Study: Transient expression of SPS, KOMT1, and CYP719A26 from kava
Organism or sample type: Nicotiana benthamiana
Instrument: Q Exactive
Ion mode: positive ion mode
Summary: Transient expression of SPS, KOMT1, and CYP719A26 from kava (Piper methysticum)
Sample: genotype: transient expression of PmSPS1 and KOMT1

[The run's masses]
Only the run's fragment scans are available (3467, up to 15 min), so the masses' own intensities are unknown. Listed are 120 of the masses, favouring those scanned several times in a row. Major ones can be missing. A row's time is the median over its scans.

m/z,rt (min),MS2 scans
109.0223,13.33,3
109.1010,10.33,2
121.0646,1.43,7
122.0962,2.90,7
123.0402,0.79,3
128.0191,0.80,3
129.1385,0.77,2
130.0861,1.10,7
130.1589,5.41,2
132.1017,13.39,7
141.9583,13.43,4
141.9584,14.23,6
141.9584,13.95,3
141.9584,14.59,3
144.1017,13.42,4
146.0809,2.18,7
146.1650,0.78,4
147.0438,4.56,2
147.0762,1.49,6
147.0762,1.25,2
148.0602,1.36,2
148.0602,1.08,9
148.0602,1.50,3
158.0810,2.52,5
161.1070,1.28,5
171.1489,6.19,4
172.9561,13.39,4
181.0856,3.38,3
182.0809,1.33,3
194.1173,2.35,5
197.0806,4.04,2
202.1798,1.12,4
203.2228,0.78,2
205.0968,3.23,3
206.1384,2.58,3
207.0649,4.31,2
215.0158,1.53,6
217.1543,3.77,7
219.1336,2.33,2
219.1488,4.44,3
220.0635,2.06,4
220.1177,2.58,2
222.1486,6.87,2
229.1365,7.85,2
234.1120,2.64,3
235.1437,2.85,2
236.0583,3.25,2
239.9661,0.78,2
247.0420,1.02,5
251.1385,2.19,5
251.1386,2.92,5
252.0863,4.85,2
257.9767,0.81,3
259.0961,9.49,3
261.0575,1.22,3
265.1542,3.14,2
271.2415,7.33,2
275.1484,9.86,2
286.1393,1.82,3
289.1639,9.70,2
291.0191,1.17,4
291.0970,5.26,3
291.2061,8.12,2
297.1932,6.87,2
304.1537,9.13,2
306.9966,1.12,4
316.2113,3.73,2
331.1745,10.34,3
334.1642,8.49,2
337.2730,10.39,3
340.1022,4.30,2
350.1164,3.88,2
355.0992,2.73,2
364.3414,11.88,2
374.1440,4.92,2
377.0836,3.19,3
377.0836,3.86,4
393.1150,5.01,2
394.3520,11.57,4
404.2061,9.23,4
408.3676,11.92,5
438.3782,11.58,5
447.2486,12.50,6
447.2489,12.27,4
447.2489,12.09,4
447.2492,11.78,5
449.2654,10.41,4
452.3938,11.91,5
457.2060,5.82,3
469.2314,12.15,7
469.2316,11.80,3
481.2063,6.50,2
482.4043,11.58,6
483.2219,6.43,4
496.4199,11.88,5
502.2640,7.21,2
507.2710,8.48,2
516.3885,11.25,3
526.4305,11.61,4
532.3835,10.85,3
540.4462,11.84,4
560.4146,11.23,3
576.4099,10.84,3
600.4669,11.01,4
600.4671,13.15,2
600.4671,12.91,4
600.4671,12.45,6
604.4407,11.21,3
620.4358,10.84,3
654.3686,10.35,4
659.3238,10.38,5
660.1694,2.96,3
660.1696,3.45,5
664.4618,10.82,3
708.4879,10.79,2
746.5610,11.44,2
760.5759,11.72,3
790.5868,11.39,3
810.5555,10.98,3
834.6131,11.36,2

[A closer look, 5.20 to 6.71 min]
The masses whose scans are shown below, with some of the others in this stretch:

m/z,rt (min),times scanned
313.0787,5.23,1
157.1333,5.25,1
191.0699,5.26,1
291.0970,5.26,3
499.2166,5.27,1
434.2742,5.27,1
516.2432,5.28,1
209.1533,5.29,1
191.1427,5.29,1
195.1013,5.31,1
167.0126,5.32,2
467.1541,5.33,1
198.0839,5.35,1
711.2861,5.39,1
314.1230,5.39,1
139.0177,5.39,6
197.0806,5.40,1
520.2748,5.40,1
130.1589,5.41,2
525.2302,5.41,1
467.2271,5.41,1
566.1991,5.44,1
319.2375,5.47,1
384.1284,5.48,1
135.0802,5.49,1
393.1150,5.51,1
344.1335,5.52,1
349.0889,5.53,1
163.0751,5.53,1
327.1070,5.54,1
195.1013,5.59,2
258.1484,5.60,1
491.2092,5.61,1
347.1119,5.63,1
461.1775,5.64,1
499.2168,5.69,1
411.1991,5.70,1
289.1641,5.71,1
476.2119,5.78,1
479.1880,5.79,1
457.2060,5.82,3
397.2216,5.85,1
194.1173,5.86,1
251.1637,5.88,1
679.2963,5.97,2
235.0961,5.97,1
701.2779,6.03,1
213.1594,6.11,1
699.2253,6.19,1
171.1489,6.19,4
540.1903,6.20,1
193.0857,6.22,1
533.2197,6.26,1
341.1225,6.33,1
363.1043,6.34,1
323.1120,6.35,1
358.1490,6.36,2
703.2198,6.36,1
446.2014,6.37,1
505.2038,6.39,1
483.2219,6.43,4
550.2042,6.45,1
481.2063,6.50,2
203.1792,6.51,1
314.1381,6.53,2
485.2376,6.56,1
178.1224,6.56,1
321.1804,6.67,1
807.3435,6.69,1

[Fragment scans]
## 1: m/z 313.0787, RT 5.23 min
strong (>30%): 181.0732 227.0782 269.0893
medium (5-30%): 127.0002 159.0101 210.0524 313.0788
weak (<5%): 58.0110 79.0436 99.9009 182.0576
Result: [M+Na]+ of C14H14N2O5; best candidate, uncertain: Malonyltryptophan, O=C(O)CC(=O)NC(Cc1c[nH]c2ccccc12)C(=O)O. Confidence 0.60.
Assigned peaks:
- m/z 313.0788 precursor
- m/z 269.0893 C13H14N2NaO3+
- m/z 227.0782 C11H12N2NaO2+
- m/z 210.0524 C11H9NNaO2+
- m/z 182.0576 C10H9NNaO+
- m/z 181.0732 C10H10N2Na+
- m/z 127.0002 C3H4NaO4+
Possible structures for C14H14N2O5 [M+Na]+ (probability):
- Malonyltryptophan, O=C(O)CC(=O)NC(Cc1c[nH]c2ccccc12)C(=O)O 0.60
- something else 0.40

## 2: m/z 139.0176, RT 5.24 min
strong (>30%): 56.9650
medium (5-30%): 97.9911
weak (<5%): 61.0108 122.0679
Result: Reads as calcium adduct ion (CaC4H7N2O+). This scan alone may not settle the call. Confidence 0.90.

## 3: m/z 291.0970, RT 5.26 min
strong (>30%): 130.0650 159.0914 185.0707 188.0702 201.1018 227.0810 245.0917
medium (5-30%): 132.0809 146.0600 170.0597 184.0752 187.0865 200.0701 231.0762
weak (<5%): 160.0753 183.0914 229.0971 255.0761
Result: Elutes with scan 1, and together they fit one molecule, C14H14N2O5, as [M+Na]+ there and [M+H]+ here. [M+H]+ of C14H14N2O5; best candidate, uncertain: Malonyltryptophan, O=C(O)CC(=O)NC(Cc1c[nH]c2ccccc12)C(=O)O. Confidence 0.68. Likely class: Carboxylic acids and derivatives.
Assigned peaks:
- m/z 245.0917 C13H13N2O3+
- m/z 231.0762 C12H11N2O3+
- m/z 229.0971 C13H13N2O2+
- m/z 227.0810 C13H11N2O2+
- m/z 201.1018 C12H13N2O+
- m/z 200.0701 C12H10NO2+
- m/z 188.0702 C11H10NO2+
- m/z 187.0865 C11H11N2O+
- m/z 185.0707 C11H9N2O+
- m/z 184.0752 C12H10NO+
- m/z 183.0914 C12H11N2+
- m/z 170.0597 C11H8NO+
- m/z 160.0753 C10H10NO+
- m/z 159.0914 C10H11N2+
- m/z 146.0600 C9H8NO+
- m/z 132.0809 C9H10N+
- m/z 130.0650 C9H8N+
Possible structures for C14H14N2O5 [M+H]+ (probability):
- Malonyltryptophan, O=C(O)CC(=O)NC(Cc1c[nH]c2ccccc12)C(=O)O 0.68
- something else 0.32

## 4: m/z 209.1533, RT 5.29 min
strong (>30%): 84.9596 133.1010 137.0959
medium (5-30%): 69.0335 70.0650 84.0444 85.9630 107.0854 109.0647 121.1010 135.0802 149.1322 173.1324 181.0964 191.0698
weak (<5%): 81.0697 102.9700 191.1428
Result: Losses from the precursor: 2 H2O to 173.1324, C2H4O2 to 149.1322. Small ions: 149.1322 C11H17+, 137.0959 C9H13O+, 135.0802 C9H11O+, 133.1010 C10H13+, 121.1010 C9H13+, 109.0647 C7H9O+, 107.0854 C8H11+, 69.0335 C4H5O+.

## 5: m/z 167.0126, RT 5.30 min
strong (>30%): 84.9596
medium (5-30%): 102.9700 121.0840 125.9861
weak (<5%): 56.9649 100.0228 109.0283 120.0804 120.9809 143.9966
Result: Reads as inorganic or metal-containing ion. This scan alone may not settle the call. Confidence 0.78.

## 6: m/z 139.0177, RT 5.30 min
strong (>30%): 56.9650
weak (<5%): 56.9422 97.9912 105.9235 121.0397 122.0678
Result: Reads as calcium adduct ion (CaC4H7N2O+). This scan alone may not settle the call. Confidence 0.90.

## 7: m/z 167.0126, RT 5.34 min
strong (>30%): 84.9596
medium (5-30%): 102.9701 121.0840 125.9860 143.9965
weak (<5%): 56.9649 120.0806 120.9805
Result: Reads as inorganic or metal-containing ion. This scan alone may not settle the call. Confidence 0.78.

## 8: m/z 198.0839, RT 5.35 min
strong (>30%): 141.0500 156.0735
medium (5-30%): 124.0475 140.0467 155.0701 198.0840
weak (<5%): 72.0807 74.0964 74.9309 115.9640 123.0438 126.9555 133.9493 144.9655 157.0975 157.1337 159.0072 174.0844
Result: The ion is C10H13O4+. What was isolated is the M+1 isotope of that ion.

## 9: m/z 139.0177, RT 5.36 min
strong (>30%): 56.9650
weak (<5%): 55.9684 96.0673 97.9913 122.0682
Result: Reads as calcium adduct ion (CaC4H7N2O+). This scan alone may not settle the call. Confidence 0.90.

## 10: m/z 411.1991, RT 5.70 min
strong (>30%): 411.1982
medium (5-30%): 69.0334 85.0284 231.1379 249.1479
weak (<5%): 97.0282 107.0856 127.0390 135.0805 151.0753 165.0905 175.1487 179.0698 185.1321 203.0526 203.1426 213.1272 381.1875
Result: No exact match. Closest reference: 3-[4-[(2S,3R,4S,5S,6R)-3,4,5-trihydroxy-6-(hydroxymethyl)oxan-2-yl]oxyphenyl]prop-2-enoic acid, O=C(O)C=Cc1ccc(OC2OC(CO)C(O)C(O)C2O)cc1 ([M+H]+ 327.1074), shifted by +84.0939 (+C6H12). 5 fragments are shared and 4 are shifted. Ion C21H31O8+, neutral C21H30O8. The link is tentative.
Assigned peaks:
- m/z 411.1982 precursor
- m/z 249.1479 C15H21O3+
- m/z 231.1379 C15H19O2+
- m/z 203.1426 C14H19O+
- m/z 175.1487 C13H19+
- m/z 127.0390 C6H7O3+
- m/z 97.0282 C5H5O2+
- m/z 85.0284 C4H5O2+

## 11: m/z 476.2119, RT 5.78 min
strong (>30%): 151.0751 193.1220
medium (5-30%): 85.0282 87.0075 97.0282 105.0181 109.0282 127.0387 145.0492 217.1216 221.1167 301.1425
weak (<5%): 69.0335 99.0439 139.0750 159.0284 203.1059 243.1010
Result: Likely formula C21H30O11 ([M+NH4]+, ion C21H34NO11+). Confidence 1.00. Likely class: Organooxygen compounds.
Assigned peaks:
- m/z 301.1425 C18H21O4+
- m/z 221.1167 C13H17O3+
- m/z 217.1216 C14H17O2+
- m/z 193.1220 C12H17O2+
- m/z 159.0284 C6H7O5+
- m/z 151.0751 C9H11O2+
- m/z 145.0492 C6H9O4+
- m/z 139.0750 C8H11O2+
- m/z 127.0387 C6H7O3+
- m/z 109.0282 C6H5O2+
- m/z 105.0181 C3H5O4+
- m/z 97.0282 C5H5O2+
- m/z 87.0075 C3H3O3+
- m/z 85.0282 C4H5O2+
- m/z 69.0335 C4H5O+

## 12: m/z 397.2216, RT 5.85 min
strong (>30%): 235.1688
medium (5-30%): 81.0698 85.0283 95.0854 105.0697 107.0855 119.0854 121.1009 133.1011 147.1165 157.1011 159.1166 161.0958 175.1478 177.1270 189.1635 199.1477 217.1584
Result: Likely formula C21H32O7 ([M+H]+, ion C21H33O7+). Confidence 0.98.
Assigned peaks:
- m/z 235.1688 C15H23O2+
- m/z 217.1584 C15H21O+
- m/z 199.1477 C15H19+
- m/z 189.1635 C14H21+
- m/z 177.1270 C12H17O+
- m/z 175.1478 C13H19+
- m/z 161.0958 C11H13O+
- m/z 159.1166 C12H15+
- m/z 157.1011 C12H13+
- m/z 147.1165 C11H15+
- m/z 133.1011 C10H13+
- m/z 121.1009 C9H13+
- m/z 119.0854 C9H11+
- m/z 107.0855 C8H11+
- m/z 105.0697 C8H9+
- m/z 95.0854 C7H11+
- m/z 85.0283 C4H5O2+
- m/z 81.0698 C6H9+

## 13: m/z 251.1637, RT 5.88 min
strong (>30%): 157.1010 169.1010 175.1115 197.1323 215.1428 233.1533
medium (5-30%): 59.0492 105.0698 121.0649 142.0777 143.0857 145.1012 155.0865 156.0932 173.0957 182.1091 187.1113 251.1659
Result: The ion is C15H23O3+. Confidence 1.00.
Assigned peaks:
- m/z 251.1659 precursor
- m/z 233.1533 C15H21O2+
- m/z 215.1428 C15H19O+
- m/z 197.1323 C15H17+
- m/z 187.1113 C13H15O+
- m/z 182.1091 C14H14+•
- m/z 175.1115 C12H15O+
- m/z 173.0957 C12H13O+
- m/z 169.1010 C13H13+
- m/z 157.1010 C12H13+
- m/z 156.0932 C12H12+•
- m/z 145.1012 C11H13+
- m/z 121.0649 C8H9O+
- m/z 105.0698 C8H9+
- m/z 59.0492 C3H7O+

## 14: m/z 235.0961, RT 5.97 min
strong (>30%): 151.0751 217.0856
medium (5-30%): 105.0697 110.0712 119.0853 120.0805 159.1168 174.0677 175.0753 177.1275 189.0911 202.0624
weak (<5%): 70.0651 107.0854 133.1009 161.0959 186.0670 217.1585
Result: Formula C13H14O4, ion [M+H]+. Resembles 5-(3,4-dimethoxyphenyl)penta-2,4-dienoic acid (COc1ccc(C=CC=CC(=O)O)cc1OC) but not peak for peak; possibly an isomer.
Assigned peaks:
- m/z 217.0856 C13H13O3+
- m/z 189.0911 C12H13O2+
- m/z 175.0753 C11H11O2+
- m/z 151.0751 C9H11O2+

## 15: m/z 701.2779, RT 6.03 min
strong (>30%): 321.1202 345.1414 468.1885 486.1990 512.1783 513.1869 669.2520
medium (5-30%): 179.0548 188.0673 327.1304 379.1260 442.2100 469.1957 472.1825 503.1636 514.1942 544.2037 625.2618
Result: Likely formula C35H42N4O10 ([M+Na]+, ion C35H42N4NaO10+). Confidence 0.93. Likely class: Tetrapyrroles and derivatives.
Assigned peaks:
- m/z 669.2520 C34H38N4NaO9+
- m/z 625.2618 C33H38N4NaO7+
- m/z 544.2037 C28H31N3NaO7+
- m/z 514.1942 C27H29N3NaO6+
- m/z 512.1783 C27H27N3NaO6+
- m/z 503.1636 C22H28N2NaO10+
- m/z 486.1990 C26H29N3NaO5+
- m/z 472.1825 C25H27N3NaO5+
- m/z 469.1957 C25H29N2O7+
- m/z 468.1885 C26H27N3NaO4+
- m/z 442.2100 C25H29N3NaO3+
- m/z 379.1260 C19H20N2NaO5+
- m/z 345.1414 C16H22N2NaO5+
- m/z 321.1202 C17H18N2NaO3+
- m/z 188.0673 C9H11NNaO2+
- m/z 179.0548 C6H11O6+
Possible structures for C35H42N4O10 [M+Na]+ (probability):
- Hv-NCC-1, COC(=O)C1C(=O)c2c([nH]c(Cc3[nH]c(C=O)c(C)c3CCO)c2C)C1c1[nH]c(CC2NC(=O)C(C(O)CO)=C2C)c(C)c1CCC(=O)O 0.40
- something else 0.60

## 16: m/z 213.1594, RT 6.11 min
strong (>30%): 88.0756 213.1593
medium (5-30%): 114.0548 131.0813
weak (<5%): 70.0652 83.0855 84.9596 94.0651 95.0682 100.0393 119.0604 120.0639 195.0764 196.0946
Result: Likely formula C11H20N2O2 ([M+H]+, ion C11H21N2O2+). Confidence 0.96. Likely class: Oxazinanes.
Assigned peaks:
- m/z 213.1593 precursor
- m/z 131.0813 C5H11N2O2+
- m/z 114.0548 C5H8NO2+
- m/z 88.0756 C4H10NO+
Possible structures for C11H20N2O2 [M+H]+ (probability):
- N-cyclohexylmorpholine-4-carboxamide, O=C(NC1CCCCC1)N1CCOCC1 0.43
- something else 0.57

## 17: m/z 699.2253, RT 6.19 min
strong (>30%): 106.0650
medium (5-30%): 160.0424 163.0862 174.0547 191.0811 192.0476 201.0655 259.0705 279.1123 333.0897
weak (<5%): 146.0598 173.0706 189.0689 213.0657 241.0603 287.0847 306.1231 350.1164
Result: The ion is C32H39N6O8S2+. Confidence 0.99.
Assigned peaks:
- m/z 192.0476 C10H10NOS+
- m/z 191.0811 C10H11N2O2+
- m/z 174.0547 C10H8NO2+
- m/z 163.0862 C9H11N2O+
- m/z 160.0424 C6H10NO2S+
- m/z 106.0650 C7H8N+

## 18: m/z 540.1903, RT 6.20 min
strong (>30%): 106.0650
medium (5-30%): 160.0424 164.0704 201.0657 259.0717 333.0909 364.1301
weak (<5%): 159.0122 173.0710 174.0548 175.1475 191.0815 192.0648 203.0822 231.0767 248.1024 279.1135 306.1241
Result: Likely formula C26H29N5O6S ([M+H]+, ion C26H30N5O6S+). Confidence 0.97. Likely class: Peptidomimetics.
Assigned peaks:
- m/z 259.0717 C13H11N2O4+
- m/z 191.0815 C10H11N2O2+
- m/z 174.0548 C10H8NO2+
- m/z 164.0704 C9H10NO2+
- m/z 160.0424 C6H10NO2S+
- m/z 106.0650 C7H8N+

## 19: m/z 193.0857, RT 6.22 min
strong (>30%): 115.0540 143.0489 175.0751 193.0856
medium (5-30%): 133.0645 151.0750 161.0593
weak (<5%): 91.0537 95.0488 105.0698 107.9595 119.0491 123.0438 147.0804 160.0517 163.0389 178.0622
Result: The ion is C11H13O3+. Confidence 1.00. Likely class: Cinnamic acids and derivatives.
Assigned peaks:
- m/z 193.0856 precursor
- m/z 175.0751 C11H11O2+
- m/z 161.0593 C10H9O2+
- m/z 151.0750 C9H11O2+
- m/z 147.0804 C10H11O+
- m/z 143.0489 C10H7O+
- m/z 133.0645 C9H9O+
- m/z 115.0540 C9H7+
- m/z 105.0698 C8H9+

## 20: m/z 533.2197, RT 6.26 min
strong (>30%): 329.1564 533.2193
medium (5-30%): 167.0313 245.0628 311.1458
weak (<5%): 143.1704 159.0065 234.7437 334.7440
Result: Likely formula C22H38O13 ([M+Na]+, ion C22H38NaO13+). Confidence 0.99.
Assigned peaks:
- m/z 533.2193 precursor
- m/z 329.1564 C14H26NaO7+
- m/z 311.1458 C14H24NaO6+
- m/z 245.0628 C8H14NaO7+
- m/z 167.0313 C6H8NaO4+

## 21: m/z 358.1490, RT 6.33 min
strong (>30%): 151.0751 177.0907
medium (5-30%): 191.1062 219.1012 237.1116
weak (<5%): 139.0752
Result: Likely formula C16H20O8 ([M+NH4]+, ion C16H24NO8+). Confidence 0.78.
Assigned peaks:
- m/z 237.1116 C13H17O4+
- m/z 219.1012 C13H15O3+
- m/z 191.1062 C12H15O2+
- m/z 177.0907 C11H13O2+
- m/z 151.0751 C9H11O2+

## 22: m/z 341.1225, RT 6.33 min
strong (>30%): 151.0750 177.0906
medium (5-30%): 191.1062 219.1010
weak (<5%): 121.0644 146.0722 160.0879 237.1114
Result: Appears at about the same time as scan 21, and together they fit one molecule, C16H20O8, as [M+NH4]+ there and [M+H]+ here. The ion is then C16H21O8+.
Assigned peaks:
- m/z 219.1010 C13H15O3+
- m/z 191.1062 C12H15O2+
- m/z 177.0906 C11H13O2+
- m/z 151.0750 C9H11O2+

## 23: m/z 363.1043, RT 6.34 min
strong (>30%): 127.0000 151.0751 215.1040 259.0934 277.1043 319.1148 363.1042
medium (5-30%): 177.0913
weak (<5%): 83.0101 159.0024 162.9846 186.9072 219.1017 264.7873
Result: Appears at about the same time as scan 21, and the two masses fit one molecule, C16H20O8, as [M+NH4]+ there and [M+Na]+ here. That would make the ion C16H20NaO8+.
Assigned peaks:
- m/z 363.1042 precursor
- m/z 319.1148 C15H20NaO6+
- m/z 277.1043 C13H18NaO5+
- m/z 259.0934 C13H16NaO4+
- m/z 215.1040 C12H16NaO2+
- m/z 177.0913 C11H13O2+
- m/z 151.0751 C9H11O2+
- m/z 127.0000 C3H4NaO4+
- m/z 83.0101 C2H4NaO2+
Possible structures for C16H20O8 [M+Na]+ (probability):
- COc1ccc(CCC(CC(=O)O)OC(=O)CC(=O)O)cc1OC (in silico) 0.14
- something else 0.86

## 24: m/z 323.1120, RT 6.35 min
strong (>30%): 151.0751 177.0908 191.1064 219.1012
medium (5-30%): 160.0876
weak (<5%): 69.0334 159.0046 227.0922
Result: Elutes with scan 21, and the two masses fit one molecule, C16H20O8, as [M+NH4]+ there and [M+H-H2O]+ here. So this ion is probably C16H19O7+.
Assigned peaks:
- m/z 219.1012 C13H15O3+
- m/z 191.1064 C12H15O2+
- m/z 177.0908 C11H13O2+
- m/z 151.0751 C9H11O2+

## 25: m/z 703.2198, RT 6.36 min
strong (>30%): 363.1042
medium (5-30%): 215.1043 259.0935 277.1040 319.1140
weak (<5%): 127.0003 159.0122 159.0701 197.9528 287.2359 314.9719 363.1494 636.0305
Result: Appears at about the same time as scan 21, and together they fit one molecule, C16H20O8, as [M+NH4]+ there and [2M+Na]+ here. So this ion is probably C32H40NaO16+.
Assigned peaks:
- m/z 363.1494 C12H27O12+
- m/z 363.1042 C16H20NaO8+
- m/z 319.1140 C15H20NaO6+
- m/z 277.1040 C13H18NaO5+
- m/z 259.0935 C13H16NaO4+
- m/z 215.1043 C12H16NaO2+

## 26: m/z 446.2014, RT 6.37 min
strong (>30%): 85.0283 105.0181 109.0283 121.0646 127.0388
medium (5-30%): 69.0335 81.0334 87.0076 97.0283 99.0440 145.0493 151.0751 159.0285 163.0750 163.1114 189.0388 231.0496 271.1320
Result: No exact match. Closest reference: a known compound, Cc1cc(OC2OC(COC(=O)CC(=O)O)C(O)C(O)C2O)c(C(C)C)cc1O ([M+NH4]+ 432.1864), shifted by +14.0157 (+CH2). 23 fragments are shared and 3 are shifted. Formula C20H28O10, [M+NH4]+. Reads as one more CH2 (methylated form or homolog). The link is tentative.
Assigned peaks:
- m/z 231.0496 C9H11O7+
- m/z 189.0388 C7H9O6+
- m/z 163.1114 C11H15O+
- m/z 163.0750 C10H11O2+
- m/z 159.0285 C6H7O5+
- m/z 145.0493 C6H9O4+
- m/z 127.0388 C6H7O3+
- m/z 109.0283 C6H5O2+
- m/z 105.0181 C3H5O4+
- m/z 99.0440 C5H7O2+
- m/z 97.0283 C5H5O2+
- m/z 87.0076 C3H3O3+
- m/z 85.0283 C4H5O2+
- m/z 81.0334 C5H5O+
- m/z 69.0335 C4H5O+

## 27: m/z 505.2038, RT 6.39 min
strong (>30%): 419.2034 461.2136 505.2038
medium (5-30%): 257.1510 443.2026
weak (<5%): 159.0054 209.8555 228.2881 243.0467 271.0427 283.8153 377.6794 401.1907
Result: Likely formula C24H34O10 ([M+Na]+, ion C24H34NaO10+). Confidence 0.97. Likely class: Prenol lipids.
Assigned peaks:
- m/z 505.2038 precursor
- m/z 461.2136 C23H34NaO8+
- m/z 443.2026 C23H32NaO7+
- m/z 419.2034 C21H32NaO7+
- m/z 271.0427 C9H12NaO8+
- m/z 257.1510 C15H22NaO2+

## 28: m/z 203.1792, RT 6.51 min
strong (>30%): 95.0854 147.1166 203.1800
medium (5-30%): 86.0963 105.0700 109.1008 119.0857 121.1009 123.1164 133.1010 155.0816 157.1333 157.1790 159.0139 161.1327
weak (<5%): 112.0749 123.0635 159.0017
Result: Losses from the precursor: C4H8 to 147.1166. Small ions: 161.1327 C12H17+, 147.1166 C11H15+, 133.1010 C10H13+, 123.1164 C9H15+, 121.1009 C9H13+, 119.0857 C9H11+, 109.1008 C8H13+, 105.0700 C8H9+, 95.0854 C7H11+.

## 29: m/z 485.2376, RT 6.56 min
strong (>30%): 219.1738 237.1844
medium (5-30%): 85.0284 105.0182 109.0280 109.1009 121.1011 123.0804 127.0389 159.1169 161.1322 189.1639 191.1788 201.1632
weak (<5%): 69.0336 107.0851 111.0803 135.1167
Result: The ion is C24H37O10+. Confidence 0.99.
Assigned peaks:
- m/z 237.1844 C15H25O2+
- m/z 219.1738 C15H23O+
- m/z 201.1632 C15H21+
- m/z 191.1788 C14H23+
- m/z 189.1639 C14H21+
- m/z 161.1322 C12H17+
- m/z 159.1169 C12H15+
- m/z 135.1167 C10H15+
- m/z 127.0389 C6H7O3+
- m/z 123.0804 C8H11O+
- m/z 121.1011 C9H13+
- m/z 111.0803 C7H11O+
- m/z 109.1009 C8H13+
- m/z 109.0280 C6H5O2+
- m/z 105.0182 C3H5O4+
- m/z 85.0284 C4H5O2+
- m/z 69.0336 C4H5O+

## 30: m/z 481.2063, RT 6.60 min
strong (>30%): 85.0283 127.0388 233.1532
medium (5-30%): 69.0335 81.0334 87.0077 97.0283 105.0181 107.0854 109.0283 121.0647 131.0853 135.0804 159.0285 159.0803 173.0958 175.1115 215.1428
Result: The ion is C24H33O10+. Confidence 0.99. Likely class: Prenol lipids.
Assigned peaks:
- m/z 233.1532 C15H21O2+
- m/z 215.1428 C15H19O+
- m/z 175.1115 C12H15O+
- m/z 173.0958 C12H13O+
- m/z 159.0803 C11H11O+
- m/z 159.0285 C6H7O5+
- m/z 135.0804 C9H11O+
- m/z 131.0853 C10H11+
- m/z 127.0388 C6H7O3+
- m/z 121.0647 C8H9O+
- m/z 109.0283 C6H5O2+
- m/z 107.0854 C8H11+
- m/z 105.0181 C3H5O4+
- m/z 97.0283 C5H5O2+
- m/z 87.0077 C3H3O3+
- m/z 85.0283 C4H5O2+
- m/z 81.0334 C5H5O+
- m/z 69.0335 C4H5O+

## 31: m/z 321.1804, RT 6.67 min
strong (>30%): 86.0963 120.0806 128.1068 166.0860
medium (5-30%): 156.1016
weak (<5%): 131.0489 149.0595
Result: Likely formula C17H24N2O4 ([M+H]+, ion C17H25N2O4+). Confidence 1.00. Likely class: Carboxylic acids and derivatives.
Assigned peaks:
- m/z 166.0860 C9H12NO2+
- m/z 156.1016 C8H14NO2+
- m/z 149.0595 C9H9O2+
- m/z 128.1068 C7H14NO+
- m/z 120.0806 C8H10N+
- m/z 86.0963 C5H12N+
Possible structures for C17H24N2O4 [M+H]+ (probability):
- CC(=O)NC(CC(C)C)C(=O)NC(Cc1ccccc1)C(=O)O 0.20
- CCC(C)C(NC(C)=O)C(=O)NC(Cc1ccccc1)C(=O)O (in silico) 0.16
- something else 0.64

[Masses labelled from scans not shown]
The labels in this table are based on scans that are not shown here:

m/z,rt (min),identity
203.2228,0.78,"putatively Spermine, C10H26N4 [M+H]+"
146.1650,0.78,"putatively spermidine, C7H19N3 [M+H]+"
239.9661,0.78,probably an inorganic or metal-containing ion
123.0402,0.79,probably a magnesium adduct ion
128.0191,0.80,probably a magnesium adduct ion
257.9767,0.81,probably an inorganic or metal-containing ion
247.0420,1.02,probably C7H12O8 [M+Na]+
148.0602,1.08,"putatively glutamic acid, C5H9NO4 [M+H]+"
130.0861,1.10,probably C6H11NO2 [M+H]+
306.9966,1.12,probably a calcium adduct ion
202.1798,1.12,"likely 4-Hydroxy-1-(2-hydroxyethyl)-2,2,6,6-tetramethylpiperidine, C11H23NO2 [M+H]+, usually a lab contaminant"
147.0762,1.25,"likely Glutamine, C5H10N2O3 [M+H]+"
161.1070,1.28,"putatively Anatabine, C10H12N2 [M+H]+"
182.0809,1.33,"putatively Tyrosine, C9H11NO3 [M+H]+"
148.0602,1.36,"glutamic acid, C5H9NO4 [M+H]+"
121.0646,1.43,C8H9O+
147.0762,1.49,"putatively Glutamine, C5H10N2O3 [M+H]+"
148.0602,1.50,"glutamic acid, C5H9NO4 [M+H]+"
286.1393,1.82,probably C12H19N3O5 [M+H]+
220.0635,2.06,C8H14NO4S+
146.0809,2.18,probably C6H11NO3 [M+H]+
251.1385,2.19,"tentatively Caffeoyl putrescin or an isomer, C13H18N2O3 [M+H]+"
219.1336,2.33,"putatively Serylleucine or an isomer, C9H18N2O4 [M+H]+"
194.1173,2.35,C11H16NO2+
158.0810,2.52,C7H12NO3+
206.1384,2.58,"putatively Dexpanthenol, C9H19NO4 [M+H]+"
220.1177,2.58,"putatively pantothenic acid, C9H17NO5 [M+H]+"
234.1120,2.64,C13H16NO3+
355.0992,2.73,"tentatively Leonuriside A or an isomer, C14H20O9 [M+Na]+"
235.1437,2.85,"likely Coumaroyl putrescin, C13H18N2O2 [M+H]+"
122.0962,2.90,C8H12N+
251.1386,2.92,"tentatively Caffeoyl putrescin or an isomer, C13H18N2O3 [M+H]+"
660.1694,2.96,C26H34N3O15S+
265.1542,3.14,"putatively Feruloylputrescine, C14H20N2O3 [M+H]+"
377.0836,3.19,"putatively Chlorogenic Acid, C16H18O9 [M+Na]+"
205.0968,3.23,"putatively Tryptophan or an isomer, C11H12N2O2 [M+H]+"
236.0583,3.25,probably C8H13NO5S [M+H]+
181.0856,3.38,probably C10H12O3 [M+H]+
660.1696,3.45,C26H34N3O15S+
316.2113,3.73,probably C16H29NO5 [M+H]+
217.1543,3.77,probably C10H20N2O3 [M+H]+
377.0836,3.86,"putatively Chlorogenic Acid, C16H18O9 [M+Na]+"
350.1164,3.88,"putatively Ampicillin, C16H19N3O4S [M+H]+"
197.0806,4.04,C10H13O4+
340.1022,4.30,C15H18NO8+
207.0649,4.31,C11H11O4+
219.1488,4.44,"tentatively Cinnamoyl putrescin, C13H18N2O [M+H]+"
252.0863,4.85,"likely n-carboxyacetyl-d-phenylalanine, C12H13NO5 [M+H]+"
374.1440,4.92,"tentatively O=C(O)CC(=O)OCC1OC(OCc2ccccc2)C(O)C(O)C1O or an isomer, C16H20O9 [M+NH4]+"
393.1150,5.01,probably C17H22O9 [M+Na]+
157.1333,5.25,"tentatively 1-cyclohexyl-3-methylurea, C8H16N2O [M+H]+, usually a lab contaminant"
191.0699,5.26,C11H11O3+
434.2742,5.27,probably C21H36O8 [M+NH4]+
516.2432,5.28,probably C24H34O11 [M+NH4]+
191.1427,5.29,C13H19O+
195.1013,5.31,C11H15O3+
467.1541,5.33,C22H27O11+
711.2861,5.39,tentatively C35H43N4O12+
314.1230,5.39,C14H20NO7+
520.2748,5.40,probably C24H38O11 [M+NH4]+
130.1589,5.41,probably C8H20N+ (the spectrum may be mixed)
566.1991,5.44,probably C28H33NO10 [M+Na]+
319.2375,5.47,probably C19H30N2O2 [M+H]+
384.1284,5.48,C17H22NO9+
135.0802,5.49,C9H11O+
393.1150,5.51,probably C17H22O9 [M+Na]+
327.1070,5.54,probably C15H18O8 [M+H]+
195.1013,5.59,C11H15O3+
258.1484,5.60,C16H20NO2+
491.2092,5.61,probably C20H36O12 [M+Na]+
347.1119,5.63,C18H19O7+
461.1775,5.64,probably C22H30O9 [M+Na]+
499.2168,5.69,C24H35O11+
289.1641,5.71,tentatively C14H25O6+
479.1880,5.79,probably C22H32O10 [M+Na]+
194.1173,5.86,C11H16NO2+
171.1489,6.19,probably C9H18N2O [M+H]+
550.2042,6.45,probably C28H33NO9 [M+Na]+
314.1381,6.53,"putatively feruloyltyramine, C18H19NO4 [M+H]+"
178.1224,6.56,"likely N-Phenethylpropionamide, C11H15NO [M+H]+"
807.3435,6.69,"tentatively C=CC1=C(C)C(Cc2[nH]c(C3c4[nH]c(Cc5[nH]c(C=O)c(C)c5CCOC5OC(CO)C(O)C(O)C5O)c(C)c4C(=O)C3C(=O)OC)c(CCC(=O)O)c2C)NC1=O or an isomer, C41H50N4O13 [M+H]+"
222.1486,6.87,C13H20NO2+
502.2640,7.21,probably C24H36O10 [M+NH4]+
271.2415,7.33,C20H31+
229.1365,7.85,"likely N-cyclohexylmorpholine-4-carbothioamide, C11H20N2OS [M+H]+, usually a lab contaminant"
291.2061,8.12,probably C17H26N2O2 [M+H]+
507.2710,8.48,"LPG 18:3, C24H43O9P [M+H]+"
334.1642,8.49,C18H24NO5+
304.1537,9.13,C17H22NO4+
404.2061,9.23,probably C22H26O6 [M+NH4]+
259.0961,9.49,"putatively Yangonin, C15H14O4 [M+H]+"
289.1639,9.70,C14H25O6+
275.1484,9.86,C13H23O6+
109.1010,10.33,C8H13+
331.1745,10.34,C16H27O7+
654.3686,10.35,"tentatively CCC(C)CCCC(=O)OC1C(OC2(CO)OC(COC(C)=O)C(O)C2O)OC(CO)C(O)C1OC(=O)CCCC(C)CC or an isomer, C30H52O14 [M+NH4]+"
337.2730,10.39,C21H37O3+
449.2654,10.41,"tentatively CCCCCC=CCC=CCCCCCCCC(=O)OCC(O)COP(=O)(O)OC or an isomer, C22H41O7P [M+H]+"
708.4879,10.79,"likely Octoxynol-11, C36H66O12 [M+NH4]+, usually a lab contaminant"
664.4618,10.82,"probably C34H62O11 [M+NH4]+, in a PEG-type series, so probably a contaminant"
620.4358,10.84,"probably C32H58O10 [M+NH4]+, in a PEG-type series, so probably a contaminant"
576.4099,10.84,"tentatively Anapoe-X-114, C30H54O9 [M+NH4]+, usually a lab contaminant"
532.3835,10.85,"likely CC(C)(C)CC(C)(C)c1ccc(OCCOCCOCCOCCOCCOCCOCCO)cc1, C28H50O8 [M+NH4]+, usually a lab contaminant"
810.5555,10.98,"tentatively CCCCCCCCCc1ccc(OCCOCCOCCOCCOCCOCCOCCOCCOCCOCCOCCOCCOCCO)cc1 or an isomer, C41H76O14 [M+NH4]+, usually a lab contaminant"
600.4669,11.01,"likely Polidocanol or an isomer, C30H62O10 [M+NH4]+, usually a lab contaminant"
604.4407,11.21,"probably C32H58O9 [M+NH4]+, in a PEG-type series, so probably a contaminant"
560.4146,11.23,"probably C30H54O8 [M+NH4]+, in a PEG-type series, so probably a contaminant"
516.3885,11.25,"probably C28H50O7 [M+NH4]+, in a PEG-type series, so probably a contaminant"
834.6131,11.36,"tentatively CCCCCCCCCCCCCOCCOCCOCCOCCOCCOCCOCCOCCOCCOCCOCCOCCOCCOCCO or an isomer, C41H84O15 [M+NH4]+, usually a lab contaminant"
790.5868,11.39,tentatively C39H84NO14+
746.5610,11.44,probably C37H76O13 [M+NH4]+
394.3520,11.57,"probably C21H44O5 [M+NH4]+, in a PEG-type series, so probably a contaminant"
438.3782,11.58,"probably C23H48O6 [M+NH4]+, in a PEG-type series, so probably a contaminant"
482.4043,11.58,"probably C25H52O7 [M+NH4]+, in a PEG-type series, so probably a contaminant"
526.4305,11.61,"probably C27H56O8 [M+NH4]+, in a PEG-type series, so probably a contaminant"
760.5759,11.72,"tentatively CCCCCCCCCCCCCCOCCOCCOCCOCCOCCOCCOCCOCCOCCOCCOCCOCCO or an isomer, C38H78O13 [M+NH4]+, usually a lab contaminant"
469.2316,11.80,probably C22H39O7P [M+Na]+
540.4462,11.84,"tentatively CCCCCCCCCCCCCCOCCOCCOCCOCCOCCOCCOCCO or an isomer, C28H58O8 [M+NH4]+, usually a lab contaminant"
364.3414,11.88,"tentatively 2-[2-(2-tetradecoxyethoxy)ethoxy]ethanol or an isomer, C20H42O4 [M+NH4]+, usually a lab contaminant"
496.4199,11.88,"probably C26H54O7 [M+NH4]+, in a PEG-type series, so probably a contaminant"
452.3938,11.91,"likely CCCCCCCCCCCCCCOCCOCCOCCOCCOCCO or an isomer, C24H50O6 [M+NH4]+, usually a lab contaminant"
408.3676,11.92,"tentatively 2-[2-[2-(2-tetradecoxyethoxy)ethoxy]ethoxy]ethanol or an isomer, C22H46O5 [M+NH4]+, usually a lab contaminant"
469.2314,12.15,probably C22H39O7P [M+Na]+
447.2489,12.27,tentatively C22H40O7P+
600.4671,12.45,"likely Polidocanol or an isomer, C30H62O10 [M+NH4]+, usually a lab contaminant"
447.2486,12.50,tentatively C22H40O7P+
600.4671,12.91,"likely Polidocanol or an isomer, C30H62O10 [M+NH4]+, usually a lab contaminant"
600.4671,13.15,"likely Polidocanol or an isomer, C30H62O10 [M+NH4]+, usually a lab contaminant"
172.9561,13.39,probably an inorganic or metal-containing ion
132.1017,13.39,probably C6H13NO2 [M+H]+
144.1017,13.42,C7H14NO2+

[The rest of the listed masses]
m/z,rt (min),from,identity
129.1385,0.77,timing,probably [M+H-NH3]+ of the molecule that gives 146.1650 (putatively spermidine)
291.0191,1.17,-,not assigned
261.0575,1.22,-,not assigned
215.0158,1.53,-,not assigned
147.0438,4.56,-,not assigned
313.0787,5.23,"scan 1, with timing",probably [M+Na]+ of the molecule that gives 291.0970 (tentatively Malonyltryptophan)
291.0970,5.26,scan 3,"tentatively Malonyltryptophan, C14H14N2O5 [M+H]+"
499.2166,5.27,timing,probably [M+H]+ of the molecule that gives 516.2432 (C24H34O11)
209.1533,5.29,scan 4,not assigned
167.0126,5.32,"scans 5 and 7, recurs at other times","probably an inorganic or metal-containing ion (perhaps background, or a peak's tail)"
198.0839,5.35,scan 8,perhaps an isotope peak of C10H13O4+
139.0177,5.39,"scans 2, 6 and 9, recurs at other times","probably a calcium adduct ion (perhaps background, or a peak's tail)"
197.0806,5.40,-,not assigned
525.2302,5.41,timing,probably [M+Na]+ of the molecule that gives 520.2748 (C24H38O11)
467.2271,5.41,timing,probably [M+H-2H2O]+ of the molecule that gives 520.2748 (C24H38O11)
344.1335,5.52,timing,probably [M+NH4]+ of the molecule that gives 327.1070 (C15H18O8)
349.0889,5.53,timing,probably [M+Na]+ of the molecule that gives 327.1070 (C15H18O8)
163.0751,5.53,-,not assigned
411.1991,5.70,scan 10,probably C21H30O8 [M+H]+
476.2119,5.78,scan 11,probably C21H30O11 [M+NH4]+
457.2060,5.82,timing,probably [M+H]+ of the molecule that gives 479.1880 (C22H32O10)
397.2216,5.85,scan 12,probably C21H32O7 [M+H]+
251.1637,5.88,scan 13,C15H23O3+
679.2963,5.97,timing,probably [M+H]+ of the molecule that gives 701.2779 (C35H42N4O10)
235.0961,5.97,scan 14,"tentatively 5-(3,4-dimethoxyphenyl)penta-2,4-dienoic acid or an isomer, C13H14O4 [M+H]+"
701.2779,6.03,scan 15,probably C35H42N4O10 [M+Na]+
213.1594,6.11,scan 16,probably C11H20N2O2 [M+H]+
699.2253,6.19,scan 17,C32H39N6O8S2+
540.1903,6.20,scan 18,probably C26H29N5O6S [M+H]+
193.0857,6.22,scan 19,C11H13O3+
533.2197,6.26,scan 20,probably C22H38O13 [M+Na]+
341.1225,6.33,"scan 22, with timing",probably [M+H]+ of the molecule that gives 358.1490 (C16H20O8)
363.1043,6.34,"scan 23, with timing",probably [M+Na]+ of the molecule that gives 358.1490 (C16H20O8)
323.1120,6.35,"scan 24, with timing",probably [M+H-H2O]+ of the molecule that gives 358.1490 (C16H20O8)
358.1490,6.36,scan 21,probably C16H20O8 [M+NH4]+
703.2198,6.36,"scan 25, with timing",probably [2M+Na]+ of the molecule that gives 358.1490 (C16H20O8)
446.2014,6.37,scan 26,probably C20H28O10 [M+NH4]+
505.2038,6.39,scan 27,probably C24H34O10 [M+Na]+
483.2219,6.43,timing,probably [M+H]+ of the molecule that gives 505.2038 (C24H34O10)
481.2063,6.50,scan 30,C24H33O10+
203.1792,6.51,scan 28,not assigned
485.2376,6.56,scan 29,C24H37O10+
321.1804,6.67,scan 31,probably C17H24N2O4 [M+H]+
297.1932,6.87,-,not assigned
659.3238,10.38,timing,probably [M+Na]+ of the molecule that gives 654.3686 (C30H52O14)
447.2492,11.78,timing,probably [M+H]+ of the molecule that gives 469.2316 (C22H39O7P)
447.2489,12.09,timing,probably [M+H]+ of the molecule that gives 469.2314 (C22H39O7P)
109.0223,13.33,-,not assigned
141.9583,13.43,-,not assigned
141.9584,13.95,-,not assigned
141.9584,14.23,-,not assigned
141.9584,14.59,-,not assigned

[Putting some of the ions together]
- At 0.78 min, 2 masses probably come from one molecule, putatively spermidine (C7H19N3): 146.1650 [M+H]+ and 129.1385 [M+H-NH3]+.
- At 5.26 min, 2 masses probably come from one molecule, tentatively Malonyltryptophan (C14H14N2O5): 291.0970 [M+H]+ and 313.0787 [M+Na]+.
- At 5.28 min, 2 masses probably come from one molecule, C24H34O11: 516.2432 [M+NH4]+ and 499.2166 [M+H]+.
- At 5.40 min, 3 masses probably come from one molecule, C24H38O11: 520.2748 [M+NH4]+, 525.2302 [M+Na]+ and 467.2271 [M+H-2H2O]+.
- At 5.54 min, 3 masses probably come from one molecule, C15H18O8: 327.1070 [M+H]+, 349.0889 [M+Na]+ and 344.1335 [M+NH4]+.
- At 5.79 min, 2 masses probably come from one molecule, C22H32O10: 479.1880 [M+Na]+ and 457.2060 [M+H]+.
- At 6.03 min, 2 masses probably come from one molecule, C35H42N4O10: 701.2779 [M+Na]+ and 679.2963 [M+H]+.
- At 6.36 min, 5 masses probably come from one molecule, C16H20O8: 358.1490 [M+NH4]+, 341.1225 [M+H]+, 363.1043 [M+Na]+, 323.1120 [M+H-H2O]+ and 703.2198 [2M+Na]+.
- At 6.39 min, 2 masses probably come from one molecule, C24H34O10: 505.2038 [M+Na]+ and 483.2219 [M+H]+.
- At 10.35 min, 2 masses probably come from one molecule, tentatively CCC(C)CCCC(=O)OC1C(OC2(CO)OC(COC(C)=O)C(O)C2O)OC(CO)C(O)C1OC(=O)CCCC(C)CC or an isomer (C30H52O14): 654.3686 [M+NH4]+ and 659.3238 [M+Na]+.
- At 11.80 min, 2 masses probably come from one molecule, C22H39O7P: 469.2316 [M+Na]+ and 447.2492 [M+H]+.
- At 12.15 min, 2 masses probably come from one molecule, C22H39O7P: 469.2314 [M+Na]+ and 447.2489 [M+H]+.